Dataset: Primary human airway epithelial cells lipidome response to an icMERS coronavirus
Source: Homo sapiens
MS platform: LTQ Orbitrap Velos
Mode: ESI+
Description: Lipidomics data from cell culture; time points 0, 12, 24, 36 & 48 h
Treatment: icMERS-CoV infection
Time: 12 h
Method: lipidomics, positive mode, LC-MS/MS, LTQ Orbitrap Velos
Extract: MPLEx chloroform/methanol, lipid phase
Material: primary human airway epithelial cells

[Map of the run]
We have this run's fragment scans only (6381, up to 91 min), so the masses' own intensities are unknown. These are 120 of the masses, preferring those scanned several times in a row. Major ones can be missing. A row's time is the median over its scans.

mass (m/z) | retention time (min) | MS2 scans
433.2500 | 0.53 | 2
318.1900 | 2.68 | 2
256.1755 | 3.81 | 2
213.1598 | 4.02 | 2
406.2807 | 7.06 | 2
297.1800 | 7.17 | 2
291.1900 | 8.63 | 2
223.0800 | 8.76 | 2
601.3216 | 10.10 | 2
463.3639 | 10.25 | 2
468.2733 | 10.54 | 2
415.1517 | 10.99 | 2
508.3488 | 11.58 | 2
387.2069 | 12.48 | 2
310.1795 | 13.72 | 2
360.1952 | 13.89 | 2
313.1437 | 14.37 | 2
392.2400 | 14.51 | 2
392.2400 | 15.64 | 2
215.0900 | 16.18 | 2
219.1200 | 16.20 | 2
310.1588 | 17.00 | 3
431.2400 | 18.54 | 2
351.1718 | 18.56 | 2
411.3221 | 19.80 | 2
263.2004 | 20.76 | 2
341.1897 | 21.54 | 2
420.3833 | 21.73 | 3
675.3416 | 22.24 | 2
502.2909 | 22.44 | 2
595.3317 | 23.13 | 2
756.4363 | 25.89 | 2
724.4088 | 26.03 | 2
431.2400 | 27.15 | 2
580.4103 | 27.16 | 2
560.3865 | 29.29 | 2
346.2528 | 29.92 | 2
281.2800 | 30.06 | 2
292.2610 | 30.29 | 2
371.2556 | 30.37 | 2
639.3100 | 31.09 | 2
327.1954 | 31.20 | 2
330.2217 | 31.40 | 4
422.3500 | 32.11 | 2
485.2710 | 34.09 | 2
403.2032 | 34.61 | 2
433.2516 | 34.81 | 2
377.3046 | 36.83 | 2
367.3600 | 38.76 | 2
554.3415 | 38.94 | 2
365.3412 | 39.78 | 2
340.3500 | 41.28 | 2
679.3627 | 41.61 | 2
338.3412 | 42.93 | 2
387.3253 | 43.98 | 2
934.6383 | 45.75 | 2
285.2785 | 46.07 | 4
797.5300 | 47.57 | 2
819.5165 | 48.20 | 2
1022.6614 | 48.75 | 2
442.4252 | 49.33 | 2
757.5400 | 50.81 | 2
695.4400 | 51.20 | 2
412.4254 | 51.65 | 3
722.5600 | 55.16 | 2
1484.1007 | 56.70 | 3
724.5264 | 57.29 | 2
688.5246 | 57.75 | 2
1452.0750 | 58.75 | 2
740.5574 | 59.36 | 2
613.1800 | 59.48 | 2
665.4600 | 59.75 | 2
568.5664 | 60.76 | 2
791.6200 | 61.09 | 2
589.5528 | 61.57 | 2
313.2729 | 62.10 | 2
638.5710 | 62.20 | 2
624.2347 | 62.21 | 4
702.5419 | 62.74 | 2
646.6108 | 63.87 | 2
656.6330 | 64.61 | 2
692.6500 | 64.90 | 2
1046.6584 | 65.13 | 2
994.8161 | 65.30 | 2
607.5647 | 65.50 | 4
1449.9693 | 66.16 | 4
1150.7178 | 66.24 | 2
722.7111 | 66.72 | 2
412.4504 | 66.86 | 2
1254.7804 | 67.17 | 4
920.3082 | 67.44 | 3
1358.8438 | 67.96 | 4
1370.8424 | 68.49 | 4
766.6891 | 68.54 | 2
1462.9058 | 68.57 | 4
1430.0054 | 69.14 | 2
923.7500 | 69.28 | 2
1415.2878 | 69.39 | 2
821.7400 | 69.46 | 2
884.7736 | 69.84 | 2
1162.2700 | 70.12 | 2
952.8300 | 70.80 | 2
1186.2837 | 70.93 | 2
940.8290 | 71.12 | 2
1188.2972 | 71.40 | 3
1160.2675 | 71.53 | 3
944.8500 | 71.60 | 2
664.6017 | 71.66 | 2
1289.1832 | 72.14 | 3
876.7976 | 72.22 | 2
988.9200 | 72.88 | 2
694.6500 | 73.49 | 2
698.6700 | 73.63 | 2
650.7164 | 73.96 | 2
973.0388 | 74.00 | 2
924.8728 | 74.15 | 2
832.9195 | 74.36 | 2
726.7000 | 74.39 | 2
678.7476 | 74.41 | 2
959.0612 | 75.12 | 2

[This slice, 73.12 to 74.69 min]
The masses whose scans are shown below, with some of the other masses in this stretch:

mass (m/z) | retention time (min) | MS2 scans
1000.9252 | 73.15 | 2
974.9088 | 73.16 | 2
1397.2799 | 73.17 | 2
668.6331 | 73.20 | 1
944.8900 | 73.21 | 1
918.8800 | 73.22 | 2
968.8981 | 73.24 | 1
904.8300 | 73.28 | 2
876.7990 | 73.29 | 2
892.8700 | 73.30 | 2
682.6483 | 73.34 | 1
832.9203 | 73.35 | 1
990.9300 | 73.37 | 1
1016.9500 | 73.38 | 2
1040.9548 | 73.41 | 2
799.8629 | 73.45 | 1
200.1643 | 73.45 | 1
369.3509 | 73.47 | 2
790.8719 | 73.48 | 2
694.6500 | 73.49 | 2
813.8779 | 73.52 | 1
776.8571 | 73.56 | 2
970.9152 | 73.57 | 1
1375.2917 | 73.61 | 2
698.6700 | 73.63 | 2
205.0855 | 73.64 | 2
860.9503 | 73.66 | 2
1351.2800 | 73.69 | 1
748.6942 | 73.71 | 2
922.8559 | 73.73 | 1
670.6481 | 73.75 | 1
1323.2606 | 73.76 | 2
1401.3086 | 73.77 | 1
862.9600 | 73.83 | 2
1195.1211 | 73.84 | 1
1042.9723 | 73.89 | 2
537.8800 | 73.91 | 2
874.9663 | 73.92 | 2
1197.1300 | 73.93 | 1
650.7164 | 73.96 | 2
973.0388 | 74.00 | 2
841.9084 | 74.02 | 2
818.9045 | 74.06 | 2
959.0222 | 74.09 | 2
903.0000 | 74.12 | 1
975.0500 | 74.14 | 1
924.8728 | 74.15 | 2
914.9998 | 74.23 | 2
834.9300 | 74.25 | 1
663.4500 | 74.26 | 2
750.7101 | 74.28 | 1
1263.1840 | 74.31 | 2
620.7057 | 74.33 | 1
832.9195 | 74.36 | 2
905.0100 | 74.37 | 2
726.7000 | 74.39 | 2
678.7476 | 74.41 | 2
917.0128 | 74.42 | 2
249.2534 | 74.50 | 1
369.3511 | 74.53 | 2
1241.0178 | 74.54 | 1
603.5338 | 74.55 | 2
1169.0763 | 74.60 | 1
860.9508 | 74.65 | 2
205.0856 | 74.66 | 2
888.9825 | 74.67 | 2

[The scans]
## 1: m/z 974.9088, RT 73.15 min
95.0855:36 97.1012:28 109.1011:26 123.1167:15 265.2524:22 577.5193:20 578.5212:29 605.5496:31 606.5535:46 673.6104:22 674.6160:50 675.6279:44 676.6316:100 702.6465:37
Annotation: triacylglycerol; TG 59:2; C62H116O6; [M+NH4]+. Only the total of carbons and double bonds is known.
Fragment ions:
  95.0855 C7H11+
  97.1012 C7H13+
  109.1011 C8H13+
  123.1167 C9H15+
  265.2524 C18H33O+
  577.5193 C37H69O4+
  605.5496 C39H73O4+
  673.6104 C44H81O4+
  675.6279 C44H83O4+

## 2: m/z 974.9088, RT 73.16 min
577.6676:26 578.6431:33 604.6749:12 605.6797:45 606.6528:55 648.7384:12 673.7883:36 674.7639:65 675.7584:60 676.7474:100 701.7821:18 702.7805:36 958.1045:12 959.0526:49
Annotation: Tentative composition C62H120NO6+. Class: Glycerolipids.
Fragment ions:
  577.6676 C41H85+
  604.6749 C42H86N+
  606.6528 C41H84NO+
  648.7384 C45H94N+

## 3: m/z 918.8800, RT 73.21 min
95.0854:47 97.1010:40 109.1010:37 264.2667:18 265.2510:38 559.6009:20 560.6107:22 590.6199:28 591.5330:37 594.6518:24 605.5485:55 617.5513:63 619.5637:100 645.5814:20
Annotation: Tentative composition C59H116NO5+. This scan alone may not settle the call.
Fragment ions:
  95.0854 C7H11+
  97.1010 C7H13+
  109.1010 C8H13+
  265.2510 C18H33O+
  560.6107 C39H78N+
  590.6199 C40H80NO+
  591.5330 C38H71O4+
  594.6518 C40H84NO+
  605.5485 C39H73O4+
  619.5637 C40H75O4+

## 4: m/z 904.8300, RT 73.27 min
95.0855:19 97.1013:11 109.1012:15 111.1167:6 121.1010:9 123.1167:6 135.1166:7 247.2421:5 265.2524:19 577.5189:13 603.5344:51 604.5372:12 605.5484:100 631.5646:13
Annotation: Level 3: TG 54:2 | C57H106O6 | [M+NH4]+.
Fragment ions:
  95.0855 C7H11+
  97.1013 C7H13+
  109.1012 C8H13+
  111.1167 C8H15+
  121.1010 C9H13+
  123.1167 C9H15+
  135.1166 C10H15+
  247.2421 C18H31+
  265.2524 C18H33O+
  577.5189 C37H69O4+
  603.5344 C39H71O4+
  605.5484 C39H73O4+
  631.5646 C41H75O4+

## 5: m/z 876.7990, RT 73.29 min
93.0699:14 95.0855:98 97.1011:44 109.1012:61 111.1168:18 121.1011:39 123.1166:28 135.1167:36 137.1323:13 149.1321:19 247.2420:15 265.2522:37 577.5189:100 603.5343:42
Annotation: triacylglycerol; TG 52:2; C55H102O6; [M+NH4]+. Sum composition; the individual chains are not resolved.
Fragment ions:
  93.0699 C7H9+
  95.0855 C7H11+
  97.1011 C7H13+
  109.1012 C8H13+
  111.1168 C8H15+
  121.1011 C9H13+
  123.1166 C9H15+
  135.1167 C10H15+
  137.1323 C10H17+
  149.1321 C11H17+
  247.2420 C18H31+
  265.2522 C18H33O+
  577.5189 C37H69O4+
  603.5343 C39H71O4+

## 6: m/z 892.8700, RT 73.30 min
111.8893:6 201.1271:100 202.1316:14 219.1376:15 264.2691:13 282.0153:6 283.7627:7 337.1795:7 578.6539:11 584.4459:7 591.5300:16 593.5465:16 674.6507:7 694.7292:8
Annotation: Tentative composition C57H114NO5+.
Fragment ions:
  201.1271 C14H17O+
  219.1376 C14H19O2+
  264.2691 C18H34N+

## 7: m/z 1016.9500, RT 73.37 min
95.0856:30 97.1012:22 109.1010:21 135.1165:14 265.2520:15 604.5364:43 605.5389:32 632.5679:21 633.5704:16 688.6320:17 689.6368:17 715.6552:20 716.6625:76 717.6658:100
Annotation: By mass alone: 135.1165 C10H15+, 109.1010 C8H13+, 97.1012 C7H13+, 95.0856 C7H11+. Formula: undetermined. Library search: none.

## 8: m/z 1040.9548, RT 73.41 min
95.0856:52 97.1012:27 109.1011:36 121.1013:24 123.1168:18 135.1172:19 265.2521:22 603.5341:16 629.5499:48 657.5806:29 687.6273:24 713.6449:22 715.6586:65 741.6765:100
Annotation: Ion C67H126NO6+, likely [M+NH4]+ of C67H122O6; structure open.
Fragment ions:
  95.0856 C7H11+
  97.1012 C7H13+
  109.1011 C8H13+
  121.1013 C9H13+
  123.1168 C9H15+
  135.1172 C10H15+
  265.2521 C18H33O+
  603.5341 C39H71O4+
  629.5499 C41H73O4+
  657.5806 C43H77O4+
  687.6273 C45H83O4+
  713.6449 C47H85O4+
  715.6586 C47H87O4+
  741.6765 C49H89O4+

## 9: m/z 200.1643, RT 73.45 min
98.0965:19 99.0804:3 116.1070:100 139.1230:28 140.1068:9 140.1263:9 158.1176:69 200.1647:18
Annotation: Ion C11H22NO2+, likely [M+H]+ of C11H21NO2; structure open.
Fragment ions:
  98.0965 C6H12N+
  116.1070 C6H14NO+ (C5H8O lost)
  140.1068 C8H14NO+ (C3H8O lost)
  158.1176 C8H16NO2+ (C3H6 lost)
  200.1647 C11H22NO2+ (precursor)

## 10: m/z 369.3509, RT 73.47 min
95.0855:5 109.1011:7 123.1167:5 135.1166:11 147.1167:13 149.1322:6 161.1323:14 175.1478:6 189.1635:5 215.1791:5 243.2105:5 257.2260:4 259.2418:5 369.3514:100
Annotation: The ion is C27H45+. Class: Steroids and steroid derivatives. May be an in-source fragment.
Fragment ions:
  95.0855 C7H11+
  109.1011 C8H13+
  123.1167 C9H15+
  135.1166 C10H15+
  147.1167 C11H15+
  149.1322 C11H17+
  161.1323 C12H17+
  175.1478 C13H19+
  189.1635 C14H21+
  215.1791 C16H23+
  243.2105 C18H27+
  257.2260 C19H29+
  259.2418 C19H31+
  369.3514 C27H45+ (precursor)

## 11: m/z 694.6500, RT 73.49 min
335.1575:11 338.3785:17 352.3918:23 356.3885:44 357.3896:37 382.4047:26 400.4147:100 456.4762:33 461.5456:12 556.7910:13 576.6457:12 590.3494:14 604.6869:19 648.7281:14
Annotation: Tentative composition C47H84NO2+. This scan alone may not settle the call.
Fragment ions:
  338.3785 C23H48N+
  352.3918 C24H50N+
  356.3885 C23H50NO+
  382.4047 C25H52NO+
  400.4147 C25H54NO2+
  456.4762 C29H62NO2+

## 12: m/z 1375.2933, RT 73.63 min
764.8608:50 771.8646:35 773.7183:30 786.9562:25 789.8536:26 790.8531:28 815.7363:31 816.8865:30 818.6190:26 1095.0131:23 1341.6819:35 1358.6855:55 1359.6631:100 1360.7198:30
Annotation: Tentative composition C94H168NO4+. This ion alone may not settle the call. Some main peaks are unassigned, so the spectrum may be mixed.

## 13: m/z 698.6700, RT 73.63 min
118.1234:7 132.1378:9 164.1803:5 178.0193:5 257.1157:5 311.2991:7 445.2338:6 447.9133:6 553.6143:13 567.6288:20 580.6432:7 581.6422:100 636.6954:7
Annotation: Reads as inorganic or metal-containing ion.

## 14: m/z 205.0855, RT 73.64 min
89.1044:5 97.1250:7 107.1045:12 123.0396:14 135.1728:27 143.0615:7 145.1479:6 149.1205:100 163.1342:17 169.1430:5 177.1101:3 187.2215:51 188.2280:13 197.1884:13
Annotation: The ion is C12H13O3+. This scan alone may not settle the call. Some main peaks are unassigned, so the spectrum may be mixed.

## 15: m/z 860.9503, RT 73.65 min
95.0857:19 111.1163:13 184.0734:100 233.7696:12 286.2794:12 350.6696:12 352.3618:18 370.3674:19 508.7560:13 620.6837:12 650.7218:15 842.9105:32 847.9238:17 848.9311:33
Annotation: By mass alone: 111.1163 C8H15+, 95.0857 C7H11+. Formula: undetermined. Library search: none.

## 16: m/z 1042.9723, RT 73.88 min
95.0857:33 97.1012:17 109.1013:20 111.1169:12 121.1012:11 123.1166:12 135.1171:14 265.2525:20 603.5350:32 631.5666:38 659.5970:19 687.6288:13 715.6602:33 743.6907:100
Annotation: Tentative composition C67H128NO6+.
Fragment ions:
  95.0857 C7H11+
  97.1012 C7H13+
  109.1013 C8H13+
  111.1169 C8H15+
  121.1012 C9H13+
  123.1166 C9H15+
  135.1171 C10H15+
  265.2525 C18H33O+
  603.5350 C39H71O4+
  631.5666 C41H75O4+
  659.5970 C43H79O4+
  687.6288 C45H83O4+
  715.6602 C47H87O4+
  743.6907 C49H91O4+

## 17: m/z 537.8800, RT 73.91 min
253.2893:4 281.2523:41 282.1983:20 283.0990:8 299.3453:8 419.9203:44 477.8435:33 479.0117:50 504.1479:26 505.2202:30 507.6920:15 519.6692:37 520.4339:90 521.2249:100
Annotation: Reads as inorganic or metal-containing ion. This scan alone may not settle the call.

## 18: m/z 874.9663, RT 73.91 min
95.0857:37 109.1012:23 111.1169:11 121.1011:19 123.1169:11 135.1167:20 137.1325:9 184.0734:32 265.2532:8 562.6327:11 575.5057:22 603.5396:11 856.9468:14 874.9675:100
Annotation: By mass alone: 137.1325 C10H17+, 135.1167 C10H15+, 123.1169 C9H15+, 121.1011 C9H13+, 111.1169 C8H15+, 109.1012 C8H13+, 95.0857 C7H11+. Formula: undetermined. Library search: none.

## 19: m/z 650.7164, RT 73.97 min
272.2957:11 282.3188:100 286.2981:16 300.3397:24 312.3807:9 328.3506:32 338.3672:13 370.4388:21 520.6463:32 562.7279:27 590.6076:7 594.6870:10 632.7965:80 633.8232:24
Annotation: The ion is C44H92NO+. This scan alone may not settle the call.

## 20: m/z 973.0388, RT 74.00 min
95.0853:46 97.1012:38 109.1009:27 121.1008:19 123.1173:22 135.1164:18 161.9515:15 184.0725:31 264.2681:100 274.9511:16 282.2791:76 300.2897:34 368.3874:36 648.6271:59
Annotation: By mass alone: 135.1164 C10H15+, 123.1173 C9H15+, 121.1008 C9H13+, 109.1009 C8H13+, 97.1012 C7H13+, 95.0853 C7H11+. Formula: undetermined. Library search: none.

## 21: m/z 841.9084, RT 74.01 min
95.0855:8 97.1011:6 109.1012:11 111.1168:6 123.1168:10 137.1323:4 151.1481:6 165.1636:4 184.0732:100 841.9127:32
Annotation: By mass alone: 151.1481 C11H19+, 123.1168 C9H15+, 111.1168 C8H15+, 109.1012 C8H13+, 97.1011 C7H13+, 95.0855 C7H11+. Formula: undetermined. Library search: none.

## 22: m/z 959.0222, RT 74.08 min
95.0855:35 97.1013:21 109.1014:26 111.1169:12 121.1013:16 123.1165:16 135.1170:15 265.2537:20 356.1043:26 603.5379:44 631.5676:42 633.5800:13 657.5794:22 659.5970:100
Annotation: By mass alone: 135.1170 C10H15+, 123.1165 C9H15+, 121.1013 C9H13+, 111.1169 C8H15+, 109.1014 C8H13+, 97.1013 C7H13+, 95.0855 C7H11+. Formula: undetermined. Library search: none.

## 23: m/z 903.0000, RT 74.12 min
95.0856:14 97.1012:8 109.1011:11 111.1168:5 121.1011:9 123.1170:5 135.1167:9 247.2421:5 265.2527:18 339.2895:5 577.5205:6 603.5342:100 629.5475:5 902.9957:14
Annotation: By mass alone: 135.1167 C10H15+, 121.1011 C9H13+, 111.1168 C8H15+, 109.1011 C8H13+, 97.1012 C7H13+, 95.0856 C7H11+. Formula: undetermined. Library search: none.

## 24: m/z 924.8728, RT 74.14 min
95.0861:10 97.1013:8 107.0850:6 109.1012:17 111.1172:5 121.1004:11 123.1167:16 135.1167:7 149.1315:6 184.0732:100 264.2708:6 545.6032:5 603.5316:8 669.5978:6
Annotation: By mass alone: 135.1167 C10H15+, 123.1167 C9H15+, 121.1004 C9H13+, 111.1172 C8H15+, 109.1012 C8H13+, 107.0850 C8H11+, 97.1013 C7H13+, 95.0861 C7H11+. Formula: undetermined. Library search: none.

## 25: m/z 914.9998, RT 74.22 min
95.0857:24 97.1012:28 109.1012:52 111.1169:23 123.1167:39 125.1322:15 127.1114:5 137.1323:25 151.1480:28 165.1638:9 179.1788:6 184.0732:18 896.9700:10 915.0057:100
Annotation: By mass alone: 165.1638 C12H21+, 151.1480 C11H19+, 137.1323 C10H17+, 125.1322 C9H17+, 123.1167 C9H15+, 111.1169 C8H15+, 109.1012 C8H13+, 97.1012 C7H13+, 95.0857 C7H11+. Formula: undetermined. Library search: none.

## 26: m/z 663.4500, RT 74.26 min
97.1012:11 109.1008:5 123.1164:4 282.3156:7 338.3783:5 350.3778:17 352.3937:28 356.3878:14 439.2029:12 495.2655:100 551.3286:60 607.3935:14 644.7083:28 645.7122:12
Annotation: Tentatively Tris(2,4-di-tert-butylphenyl)phosphate, CC(C)(C)c1ccc(OP(=O)(Oc2ccc(C(C)(C)C)cc2C(C)(C)C)Oc2ccc(C(C)(C)C)cc2C(C)(C)C)c(C(C)(C)C)c1 (C42H63O4P, [M+H]+).
Fragment ions:
  97.1012 C7H13+
  109.1008 C8H13+
  123.1164 C9H15+
  439.2029 C26H32O4P+
  495.2655 C30H40O4P+
  551.3286 C34H48O4P+
  607.3935 C38H56O4P+ (C4H8 lost)
Possible structures for C42H63O4P [M+H]+ (probability):
  Tris(2,4-di-tert-butylphenyl)phosphate, CC(C)(C)c1ccc(OP(=O)(Oc2ccc(C(C)(C)C)cc2C(C)(C)C)Oc2ccc(C(C)(C)C)cc2C(C)(C)C)c(C(C)(C)C)c1 62%
  none of these 38%

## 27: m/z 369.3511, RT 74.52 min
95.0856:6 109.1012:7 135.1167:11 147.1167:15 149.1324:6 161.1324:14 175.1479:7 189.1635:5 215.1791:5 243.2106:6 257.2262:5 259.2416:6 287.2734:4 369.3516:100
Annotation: The ion is C27H45+. Class: Steroids and steroid derivatives.
Fragment ions:
  95.0856 C7H11+
  109.1012 C8H13+
  135.1167 C10H15+
  147.1167 C11H15+
  149.1324 C11H17+
  161.1324 C12H17+
  175.1479 C13H19+
  189.1635 C14H21+
  215.1791 C16H23+
  243.2106 C18H27+
  257.2262 C19H29+
  259.2416 C19H31+
  287.2734 C21H35+ (C6H10 lost)
  369.3516 C27H45+ (precursor)

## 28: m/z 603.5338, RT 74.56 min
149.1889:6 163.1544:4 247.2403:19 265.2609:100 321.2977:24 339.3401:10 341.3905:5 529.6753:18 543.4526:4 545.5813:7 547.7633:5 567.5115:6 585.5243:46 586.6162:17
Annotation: Tentative composition C39H71O4+.

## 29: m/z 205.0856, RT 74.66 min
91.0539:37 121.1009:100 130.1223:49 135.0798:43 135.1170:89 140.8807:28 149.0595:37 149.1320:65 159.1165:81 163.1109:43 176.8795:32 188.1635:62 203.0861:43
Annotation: Tentative composition C12H13O3+.

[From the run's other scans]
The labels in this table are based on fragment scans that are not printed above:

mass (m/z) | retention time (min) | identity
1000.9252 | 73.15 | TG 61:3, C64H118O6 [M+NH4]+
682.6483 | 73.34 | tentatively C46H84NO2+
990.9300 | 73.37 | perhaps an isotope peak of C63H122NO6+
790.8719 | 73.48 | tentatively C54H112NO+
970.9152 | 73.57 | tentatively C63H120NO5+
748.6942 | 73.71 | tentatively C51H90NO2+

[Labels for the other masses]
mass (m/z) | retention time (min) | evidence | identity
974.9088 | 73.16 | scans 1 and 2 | TG 59:2, C62H116O6 [M+NH4]+
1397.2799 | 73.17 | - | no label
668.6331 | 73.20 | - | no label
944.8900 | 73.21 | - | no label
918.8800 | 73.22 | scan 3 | tentatively C59H116NO5+
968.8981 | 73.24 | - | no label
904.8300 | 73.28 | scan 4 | TG 54:2, C57H106O6 [M+NH4]+
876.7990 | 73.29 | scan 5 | TG 52:2, C55H102O6 [M+NH4]+
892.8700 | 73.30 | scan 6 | tentatively C57H114NO5+
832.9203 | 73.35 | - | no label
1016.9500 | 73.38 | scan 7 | no label
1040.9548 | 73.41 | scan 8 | probably C67H122O6 [M+NH4]+
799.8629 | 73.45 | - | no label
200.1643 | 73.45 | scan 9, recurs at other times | probably C11H21NO2 [M+H]+ (perhaps background, or a peak's tail)
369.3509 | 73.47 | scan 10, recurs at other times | C27H45+ (perhaps background, or a peak's tail)
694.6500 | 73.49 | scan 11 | tentatively C47H84NO2+
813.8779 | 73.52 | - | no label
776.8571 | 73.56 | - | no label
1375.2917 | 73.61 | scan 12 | tentatively C94H168NO4+ (the spectrum may be mixed)
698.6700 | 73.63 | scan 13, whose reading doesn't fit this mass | no label
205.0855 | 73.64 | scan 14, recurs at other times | probably C12H13O3+ (the spectrum may be mixed) (perhaps background, or a peak's tail)
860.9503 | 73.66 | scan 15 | no label
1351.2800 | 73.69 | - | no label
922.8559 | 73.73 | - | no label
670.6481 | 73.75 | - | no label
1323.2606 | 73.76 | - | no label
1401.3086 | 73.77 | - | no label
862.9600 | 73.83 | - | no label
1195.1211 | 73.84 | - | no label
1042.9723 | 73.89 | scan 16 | tentatively C67H128NO6+
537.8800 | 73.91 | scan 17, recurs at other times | probably an inorganic or metal-containing ion (perhaps background, or a peak's tail)
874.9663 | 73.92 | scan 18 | no label
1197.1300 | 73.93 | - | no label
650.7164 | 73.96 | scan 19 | probably C44H92NO+
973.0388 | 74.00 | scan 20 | no label
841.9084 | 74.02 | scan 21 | no label
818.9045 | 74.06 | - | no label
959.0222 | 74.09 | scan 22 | no label
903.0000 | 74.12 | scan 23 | no label
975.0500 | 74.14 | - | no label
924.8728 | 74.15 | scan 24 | no label
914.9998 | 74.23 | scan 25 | no label
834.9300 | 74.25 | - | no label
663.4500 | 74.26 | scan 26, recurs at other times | tentatively Tris(2,4-di-tert-butylphenyl)phosphate, C42H63O4P [M+H]+, usually a lab contaminant (perhaps background, or a peak's tail)
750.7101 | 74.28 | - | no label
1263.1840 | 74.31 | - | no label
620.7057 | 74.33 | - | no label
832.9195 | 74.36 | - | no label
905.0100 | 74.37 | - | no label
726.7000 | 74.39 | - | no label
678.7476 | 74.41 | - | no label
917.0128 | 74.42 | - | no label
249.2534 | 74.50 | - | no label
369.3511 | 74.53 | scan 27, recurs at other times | C27H45+ (perhaps background, or a peak's tail)
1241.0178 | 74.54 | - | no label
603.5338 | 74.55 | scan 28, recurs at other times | tentatively C39H71O4+ (perhaps background, or a peak's tail)
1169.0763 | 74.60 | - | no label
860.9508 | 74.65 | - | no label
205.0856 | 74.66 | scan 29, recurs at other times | tentatively C12H13O3+ (perhaps background, or a peak's tail)
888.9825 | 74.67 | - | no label